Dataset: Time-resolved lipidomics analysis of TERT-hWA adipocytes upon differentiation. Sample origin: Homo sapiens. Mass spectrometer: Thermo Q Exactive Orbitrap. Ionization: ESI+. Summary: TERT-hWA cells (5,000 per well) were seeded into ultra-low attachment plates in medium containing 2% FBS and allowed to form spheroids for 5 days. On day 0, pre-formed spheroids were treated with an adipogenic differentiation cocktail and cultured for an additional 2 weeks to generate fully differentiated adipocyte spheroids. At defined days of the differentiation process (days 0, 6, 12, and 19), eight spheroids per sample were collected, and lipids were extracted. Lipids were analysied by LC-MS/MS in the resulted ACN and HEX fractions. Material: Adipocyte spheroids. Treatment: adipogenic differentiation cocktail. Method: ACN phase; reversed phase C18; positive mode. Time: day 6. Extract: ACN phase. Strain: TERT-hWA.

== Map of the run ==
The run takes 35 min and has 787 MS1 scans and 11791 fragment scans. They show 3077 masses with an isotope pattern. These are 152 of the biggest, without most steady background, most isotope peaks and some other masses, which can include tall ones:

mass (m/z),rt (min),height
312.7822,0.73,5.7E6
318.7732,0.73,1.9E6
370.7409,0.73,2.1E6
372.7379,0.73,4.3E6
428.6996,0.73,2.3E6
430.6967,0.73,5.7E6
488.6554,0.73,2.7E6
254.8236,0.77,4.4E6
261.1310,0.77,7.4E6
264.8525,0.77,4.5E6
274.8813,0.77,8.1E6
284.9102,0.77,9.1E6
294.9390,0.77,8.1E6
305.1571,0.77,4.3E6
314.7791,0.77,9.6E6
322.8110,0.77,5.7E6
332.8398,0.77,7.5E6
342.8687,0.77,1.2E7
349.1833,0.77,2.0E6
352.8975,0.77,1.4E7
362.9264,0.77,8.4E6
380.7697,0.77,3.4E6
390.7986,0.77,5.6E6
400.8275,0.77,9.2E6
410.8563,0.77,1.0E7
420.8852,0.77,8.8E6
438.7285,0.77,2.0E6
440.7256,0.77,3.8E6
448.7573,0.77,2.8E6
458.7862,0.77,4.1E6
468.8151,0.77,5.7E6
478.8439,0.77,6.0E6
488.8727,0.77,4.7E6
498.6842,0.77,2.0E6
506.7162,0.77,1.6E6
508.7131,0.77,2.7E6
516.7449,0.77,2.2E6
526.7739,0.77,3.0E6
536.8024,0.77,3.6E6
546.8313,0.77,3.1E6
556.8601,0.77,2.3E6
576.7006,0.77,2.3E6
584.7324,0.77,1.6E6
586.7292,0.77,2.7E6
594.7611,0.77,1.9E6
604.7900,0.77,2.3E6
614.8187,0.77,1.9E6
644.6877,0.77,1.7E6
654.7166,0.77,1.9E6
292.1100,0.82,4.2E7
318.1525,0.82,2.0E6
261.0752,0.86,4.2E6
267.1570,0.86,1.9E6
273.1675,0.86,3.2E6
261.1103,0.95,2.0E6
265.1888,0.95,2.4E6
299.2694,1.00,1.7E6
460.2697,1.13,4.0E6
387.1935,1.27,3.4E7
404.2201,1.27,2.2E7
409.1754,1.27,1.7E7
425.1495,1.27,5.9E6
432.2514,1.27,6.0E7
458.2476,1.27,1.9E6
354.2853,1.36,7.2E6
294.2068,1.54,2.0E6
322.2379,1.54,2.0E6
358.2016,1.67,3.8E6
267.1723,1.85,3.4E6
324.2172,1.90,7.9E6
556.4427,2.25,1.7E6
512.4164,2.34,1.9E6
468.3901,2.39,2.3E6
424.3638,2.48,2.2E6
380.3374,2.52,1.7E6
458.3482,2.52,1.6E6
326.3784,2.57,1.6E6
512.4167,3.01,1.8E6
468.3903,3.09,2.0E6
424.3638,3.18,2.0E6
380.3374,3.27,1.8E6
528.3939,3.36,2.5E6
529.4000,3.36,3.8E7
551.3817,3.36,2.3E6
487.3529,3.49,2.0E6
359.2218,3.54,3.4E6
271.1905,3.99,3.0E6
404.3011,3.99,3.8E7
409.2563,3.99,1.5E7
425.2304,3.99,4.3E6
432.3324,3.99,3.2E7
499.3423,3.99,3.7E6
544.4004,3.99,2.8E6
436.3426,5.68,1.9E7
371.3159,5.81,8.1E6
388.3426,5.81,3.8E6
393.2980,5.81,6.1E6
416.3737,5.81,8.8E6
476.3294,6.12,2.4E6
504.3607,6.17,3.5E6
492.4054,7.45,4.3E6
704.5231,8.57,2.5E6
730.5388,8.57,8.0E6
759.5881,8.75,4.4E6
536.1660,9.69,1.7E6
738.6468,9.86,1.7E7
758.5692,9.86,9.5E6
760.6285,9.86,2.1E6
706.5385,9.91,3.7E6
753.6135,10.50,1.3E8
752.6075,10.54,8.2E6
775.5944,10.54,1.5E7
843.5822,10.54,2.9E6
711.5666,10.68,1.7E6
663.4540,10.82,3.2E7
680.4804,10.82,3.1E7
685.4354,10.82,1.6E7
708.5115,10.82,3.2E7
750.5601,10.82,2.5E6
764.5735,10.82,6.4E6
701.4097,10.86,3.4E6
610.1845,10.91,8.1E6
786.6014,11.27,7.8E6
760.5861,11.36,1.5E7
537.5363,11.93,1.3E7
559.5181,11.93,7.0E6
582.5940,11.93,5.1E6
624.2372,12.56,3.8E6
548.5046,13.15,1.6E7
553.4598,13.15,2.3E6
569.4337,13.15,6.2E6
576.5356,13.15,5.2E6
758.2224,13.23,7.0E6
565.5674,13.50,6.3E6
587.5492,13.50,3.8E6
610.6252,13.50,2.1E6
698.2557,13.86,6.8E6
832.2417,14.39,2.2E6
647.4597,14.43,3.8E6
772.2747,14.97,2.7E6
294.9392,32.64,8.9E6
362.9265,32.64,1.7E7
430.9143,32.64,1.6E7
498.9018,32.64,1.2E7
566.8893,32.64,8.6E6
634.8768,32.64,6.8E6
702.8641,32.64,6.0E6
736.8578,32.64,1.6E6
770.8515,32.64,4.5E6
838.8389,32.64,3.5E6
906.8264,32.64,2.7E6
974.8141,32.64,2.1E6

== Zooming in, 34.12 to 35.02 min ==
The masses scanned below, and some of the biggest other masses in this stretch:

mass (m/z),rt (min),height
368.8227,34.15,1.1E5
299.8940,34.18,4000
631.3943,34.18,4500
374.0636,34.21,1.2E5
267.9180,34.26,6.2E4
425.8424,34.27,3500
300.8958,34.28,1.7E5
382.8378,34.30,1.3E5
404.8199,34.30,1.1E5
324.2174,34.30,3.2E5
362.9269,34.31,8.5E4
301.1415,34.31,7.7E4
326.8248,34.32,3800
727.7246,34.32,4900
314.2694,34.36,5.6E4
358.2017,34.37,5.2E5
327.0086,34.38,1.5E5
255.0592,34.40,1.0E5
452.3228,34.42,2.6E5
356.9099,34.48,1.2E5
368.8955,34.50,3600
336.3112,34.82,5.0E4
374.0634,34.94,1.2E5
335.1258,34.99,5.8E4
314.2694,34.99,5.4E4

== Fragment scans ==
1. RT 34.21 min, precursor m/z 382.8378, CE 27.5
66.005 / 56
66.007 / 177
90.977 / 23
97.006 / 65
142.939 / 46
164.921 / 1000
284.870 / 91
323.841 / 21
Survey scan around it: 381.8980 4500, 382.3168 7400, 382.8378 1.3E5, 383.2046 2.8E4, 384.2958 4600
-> Reads as inorganic or metal-containing ion.

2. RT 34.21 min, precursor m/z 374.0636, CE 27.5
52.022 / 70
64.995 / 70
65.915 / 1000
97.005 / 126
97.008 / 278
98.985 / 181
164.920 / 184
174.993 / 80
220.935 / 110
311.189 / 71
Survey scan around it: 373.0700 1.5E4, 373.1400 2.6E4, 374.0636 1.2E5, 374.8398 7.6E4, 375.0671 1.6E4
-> Reads as inorganic or metal-containing ion.

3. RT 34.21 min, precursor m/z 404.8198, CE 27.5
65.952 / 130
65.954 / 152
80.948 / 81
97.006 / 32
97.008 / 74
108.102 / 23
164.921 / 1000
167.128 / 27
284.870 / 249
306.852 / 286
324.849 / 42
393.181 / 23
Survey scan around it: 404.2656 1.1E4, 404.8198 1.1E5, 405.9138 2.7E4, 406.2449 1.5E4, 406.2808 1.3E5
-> Reads as inorganic or metal-containing ion.

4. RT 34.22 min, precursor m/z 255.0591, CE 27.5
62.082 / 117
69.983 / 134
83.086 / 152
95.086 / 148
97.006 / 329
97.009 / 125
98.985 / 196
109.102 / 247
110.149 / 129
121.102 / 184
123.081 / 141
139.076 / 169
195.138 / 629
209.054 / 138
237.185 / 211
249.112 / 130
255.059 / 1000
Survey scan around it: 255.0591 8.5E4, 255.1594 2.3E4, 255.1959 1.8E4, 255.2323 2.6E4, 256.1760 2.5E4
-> Mass differences fit CH2O2 to 209.054. No confident formula. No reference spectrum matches.

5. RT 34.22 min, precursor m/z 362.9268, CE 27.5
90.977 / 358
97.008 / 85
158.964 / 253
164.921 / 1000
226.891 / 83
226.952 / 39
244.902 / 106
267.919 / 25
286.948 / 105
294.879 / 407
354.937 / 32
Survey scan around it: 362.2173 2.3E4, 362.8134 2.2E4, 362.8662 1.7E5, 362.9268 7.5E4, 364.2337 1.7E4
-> Reads as salt cluster ion. The spectrum may be mixed.

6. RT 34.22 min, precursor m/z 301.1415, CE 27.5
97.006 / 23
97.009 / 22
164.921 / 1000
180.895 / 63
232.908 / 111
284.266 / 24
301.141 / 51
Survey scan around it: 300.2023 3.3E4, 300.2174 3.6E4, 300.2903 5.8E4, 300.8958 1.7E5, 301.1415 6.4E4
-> Composition C16H22NaO4+; not identified further. This ion alone may not settle the call. Much of the strong signal is not assigned to this ion. The spectrum may be mixed.

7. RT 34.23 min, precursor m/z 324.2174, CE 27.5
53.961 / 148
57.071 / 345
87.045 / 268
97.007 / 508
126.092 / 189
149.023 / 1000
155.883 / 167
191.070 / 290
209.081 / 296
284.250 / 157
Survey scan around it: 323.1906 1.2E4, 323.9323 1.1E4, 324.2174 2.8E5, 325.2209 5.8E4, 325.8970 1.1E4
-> Likely formula C18H26O4 ([M+NH4]+, ion C18H30NO4+). Class: Benzene and substituted derivatives.
Annotated peaks:
57.071 C4H9+
87.045 C4H7O2+
149.023 C8H5O3+
209.081 C11H13O4+
Candidates for C18H26O4 [M+NH4]+, with the chance of each:
2-O-heptyl 1-O-propyl benzene-1,2-dicarboxylate, CCCCCCCOC(=O)c1ccccc1C(=O)OCCC, p=16%
CCCOC(=O)c1ccccc1C(=O)OC(C(C)C)C(C)C, p=6%
4-O-heptyl 1-O-propyl benzene-1,4-dicarboxylate, CCCCCCCOC(=O)c1ccc(C(=O)OCCC)cc1, p=5%
3-O-heptyl 1-O-propyl benzene-1,3-dicarboxylate, CCCCCCCOC(=O)c1cccc(C(=O)OCCC)c1, p=3%
not listed, p=70%

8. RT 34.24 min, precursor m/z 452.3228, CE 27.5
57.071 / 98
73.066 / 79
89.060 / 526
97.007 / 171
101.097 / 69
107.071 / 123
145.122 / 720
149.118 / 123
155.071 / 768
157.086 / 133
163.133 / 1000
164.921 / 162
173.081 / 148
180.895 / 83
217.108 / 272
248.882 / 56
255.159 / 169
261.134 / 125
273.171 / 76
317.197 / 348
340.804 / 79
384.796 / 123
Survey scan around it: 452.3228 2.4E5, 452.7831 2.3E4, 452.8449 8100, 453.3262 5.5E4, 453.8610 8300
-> Tentatively Bis[2-(2-butoxyethoxy)ethyl] hexandioate, CCCCOCCOCCOC(=O)CCCCC(=O)OCCOCCOCCCC (C22H42O8, [M+NH4]+).
Annotated peaks:
57.071 C4H9+
73.066 C4H9O+
89.060 C4H9O2+
101.097 C6H13O+
107.071 C4H11O3+
145.122 C8H17O2+
149.118 C7H17O3+
155.071 C8H11O3+
157.086 C8H13O3+
163.133 C8H19O3+
173.081 C8H13O4+
217.108 C10H17O5+
Candidates for C22H42O8 [M+NH4]+, with the chance of each:
Bis[2-(2-butoxyethoxy)ethyl] hexandioate, CCCCOCCOCCOC(=O)CCCCC(=O)OCCOCCOCCCC, p=69%
not listed, p=31%

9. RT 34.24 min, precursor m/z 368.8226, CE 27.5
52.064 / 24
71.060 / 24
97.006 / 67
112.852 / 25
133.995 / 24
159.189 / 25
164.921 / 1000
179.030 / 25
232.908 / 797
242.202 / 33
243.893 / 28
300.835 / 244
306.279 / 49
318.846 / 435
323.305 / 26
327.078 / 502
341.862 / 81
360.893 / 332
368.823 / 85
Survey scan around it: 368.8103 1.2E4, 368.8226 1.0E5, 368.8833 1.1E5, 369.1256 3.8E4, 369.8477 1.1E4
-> Reads as inorganic or metal-containing ion. The spectrum may be mixed.

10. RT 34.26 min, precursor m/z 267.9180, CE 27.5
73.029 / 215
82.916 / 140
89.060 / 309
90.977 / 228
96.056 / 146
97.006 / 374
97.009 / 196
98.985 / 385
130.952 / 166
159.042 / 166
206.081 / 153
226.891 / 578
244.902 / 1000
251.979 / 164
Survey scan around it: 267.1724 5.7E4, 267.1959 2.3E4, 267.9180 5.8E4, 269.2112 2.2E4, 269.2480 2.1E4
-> Reads as inorganic or metal-containing ion. The spectrum may be mixed.

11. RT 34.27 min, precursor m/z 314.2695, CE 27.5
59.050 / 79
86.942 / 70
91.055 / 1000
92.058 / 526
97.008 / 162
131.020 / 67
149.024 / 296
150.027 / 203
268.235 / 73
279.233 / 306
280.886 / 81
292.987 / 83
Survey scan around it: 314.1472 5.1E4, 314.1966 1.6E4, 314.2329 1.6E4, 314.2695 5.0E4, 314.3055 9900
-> A weak lead: FA 18:2;O, C18H32O3, [M+NH4]+. The spectrum may be mixed.
Annotated peaks:
59.050 C3H7O+
91.055 C7H7+
279.233 C18H31O2+ (loss of H2O + NH3)

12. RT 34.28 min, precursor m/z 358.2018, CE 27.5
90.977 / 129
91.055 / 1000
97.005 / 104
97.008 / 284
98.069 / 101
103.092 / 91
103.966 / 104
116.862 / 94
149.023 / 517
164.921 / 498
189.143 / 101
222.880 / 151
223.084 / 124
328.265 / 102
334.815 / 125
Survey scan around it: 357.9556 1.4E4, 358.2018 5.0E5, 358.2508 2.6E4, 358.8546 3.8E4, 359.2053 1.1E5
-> Best ion formula, uncertain: C21H28NO4+. Much of the strong signal is not assigned to this ion.

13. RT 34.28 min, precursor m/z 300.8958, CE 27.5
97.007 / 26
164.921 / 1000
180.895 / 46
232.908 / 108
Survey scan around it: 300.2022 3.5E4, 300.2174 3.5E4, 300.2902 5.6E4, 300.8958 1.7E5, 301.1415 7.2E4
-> Reads as inorganic or metal-containing ion.

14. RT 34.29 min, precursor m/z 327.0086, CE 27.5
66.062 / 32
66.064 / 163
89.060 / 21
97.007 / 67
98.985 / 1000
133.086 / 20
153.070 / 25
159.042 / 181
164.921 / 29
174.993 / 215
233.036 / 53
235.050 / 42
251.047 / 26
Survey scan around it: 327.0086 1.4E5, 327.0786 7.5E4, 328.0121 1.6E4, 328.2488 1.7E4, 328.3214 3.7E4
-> Best ion formula, uncertain: C9H19Cl3O4P+.

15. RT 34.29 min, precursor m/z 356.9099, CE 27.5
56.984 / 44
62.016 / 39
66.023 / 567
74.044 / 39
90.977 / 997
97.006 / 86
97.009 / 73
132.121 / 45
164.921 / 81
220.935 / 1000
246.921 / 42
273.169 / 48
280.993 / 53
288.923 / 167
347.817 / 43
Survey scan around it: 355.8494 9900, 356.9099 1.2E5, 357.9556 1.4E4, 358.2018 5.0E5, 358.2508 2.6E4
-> Reads as inorganic or metal-containing ion.

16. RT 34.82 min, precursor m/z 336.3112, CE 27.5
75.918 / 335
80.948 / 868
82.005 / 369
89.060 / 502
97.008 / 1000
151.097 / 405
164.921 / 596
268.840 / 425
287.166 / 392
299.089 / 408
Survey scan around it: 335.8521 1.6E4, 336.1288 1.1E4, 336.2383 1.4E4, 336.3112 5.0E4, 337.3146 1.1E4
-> Best ion formula, uncertain: C18H42NO4+. This spectrum alone may not be enough to confirm it. Much of the strong signal is not assigned to this ion. The spectrum may be mixed.

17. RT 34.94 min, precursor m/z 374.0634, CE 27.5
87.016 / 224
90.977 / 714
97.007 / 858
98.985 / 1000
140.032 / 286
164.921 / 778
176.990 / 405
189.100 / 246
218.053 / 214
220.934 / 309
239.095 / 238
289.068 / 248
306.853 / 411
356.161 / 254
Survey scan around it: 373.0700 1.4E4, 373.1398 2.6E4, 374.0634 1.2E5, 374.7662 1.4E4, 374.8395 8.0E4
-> Reads as inorganic or metal-containing ion.

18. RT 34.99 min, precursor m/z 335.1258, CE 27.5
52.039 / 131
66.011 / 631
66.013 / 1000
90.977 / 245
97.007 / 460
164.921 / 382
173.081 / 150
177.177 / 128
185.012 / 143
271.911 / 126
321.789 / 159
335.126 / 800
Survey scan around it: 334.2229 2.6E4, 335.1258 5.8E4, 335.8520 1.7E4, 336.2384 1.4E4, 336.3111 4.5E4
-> Composition C19H20NaO4+; not identified further. This ion alone may not settle the call. Much of the strong signal is not assigned to this ion.

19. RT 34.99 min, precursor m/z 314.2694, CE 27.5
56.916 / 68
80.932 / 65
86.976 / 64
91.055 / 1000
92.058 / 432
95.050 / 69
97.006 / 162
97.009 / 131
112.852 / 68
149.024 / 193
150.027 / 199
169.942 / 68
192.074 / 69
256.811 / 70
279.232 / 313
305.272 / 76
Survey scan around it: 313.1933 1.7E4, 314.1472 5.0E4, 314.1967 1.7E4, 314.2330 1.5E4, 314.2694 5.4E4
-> A weak lead: FA 18:2;O, C18H32O3, [M+NH4]+. The spectrum may be mixed.
Annotated peaks:
91.055 C7H7+
95.050 C6H7O+
279.232 C18H31O2+ (loss of H2O + NH3)

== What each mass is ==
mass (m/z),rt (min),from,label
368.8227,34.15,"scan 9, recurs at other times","probably an inorganic or metal-containing ion (perhaps background, or a peak's tail)"
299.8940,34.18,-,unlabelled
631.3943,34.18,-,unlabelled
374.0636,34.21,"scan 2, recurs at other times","probably an inorganic or metal-containing ion (perhaps background, or a peak's tail)"
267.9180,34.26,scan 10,probably an inorganic or metal-containing ion
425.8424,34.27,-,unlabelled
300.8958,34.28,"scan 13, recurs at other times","probably an inorganic or metal-containing ion (perhaps background, or a peak's tail)"
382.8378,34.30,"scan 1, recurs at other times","probably an inorganic or metal-containing ion (perhaps background, or a peak's tail)"
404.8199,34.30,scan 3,probably an inorganic or metal-containing ion
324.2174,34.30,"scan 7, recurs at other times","probably C18H26O4 [M+NH4]+ (perhaps background, or a peak's tail)"
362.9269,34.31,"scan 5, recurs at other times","probably a salt cluster ion (perhaps background, or a peak's tail)"
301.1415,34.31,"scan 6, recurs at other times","probably C16H22NaO4+ (the spectrum may be mixed) (perhaps background, or a peak's tail)"
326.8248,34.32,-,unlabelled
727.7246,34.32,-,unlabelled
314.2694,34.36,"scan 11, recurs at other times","tentatively FA 18:2;O, C18H32O3 [M+NH4]+ (the spectrum may be mixed) (perhaps background, or a peak's tail)"
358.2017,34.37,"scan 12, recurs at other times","tentatively C21H28NO4+ (the spectrum may be mixed) (perhaps background, or a peak's tail)"
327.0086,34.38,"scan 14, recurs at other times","tentatively C9H19Cl3O4P+ (perhaps background, or a peak's tail)"
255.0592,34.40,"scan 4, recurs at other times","unlabelled (perhaps background, or a peak's tail)"
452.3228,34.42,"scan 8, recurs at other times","tentatively Bis[2-(2-butoxyethoxy)ethyl] hexandioate, C22H42O8 [M+NH4]+, usually a lab contaminant (perhaps background, or a peak's tail)"
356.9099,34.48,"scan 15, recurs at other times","probably an inorganic or metal-containing ion (perhaps background, or a peak's tail)"
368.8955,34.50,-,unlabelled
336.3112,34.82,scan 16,tentatively C18H42NO4+ (the spectrum may be mixed)
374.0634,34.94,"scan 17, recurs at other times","probably an inorganic or metal-containing ion (perhaps background, or a peak's tail)"
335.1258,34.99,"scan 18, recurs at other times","probably C19H20NaO4+ (the spectrum may be mixed) (perhaps background, or a peak's tail)"
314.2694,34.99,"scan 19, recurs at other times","tentatively FA 18:2;O, C18H32O3 [M+NH4]+ (the spectrum may be mixed) (perhaps background, or a peak's tail)"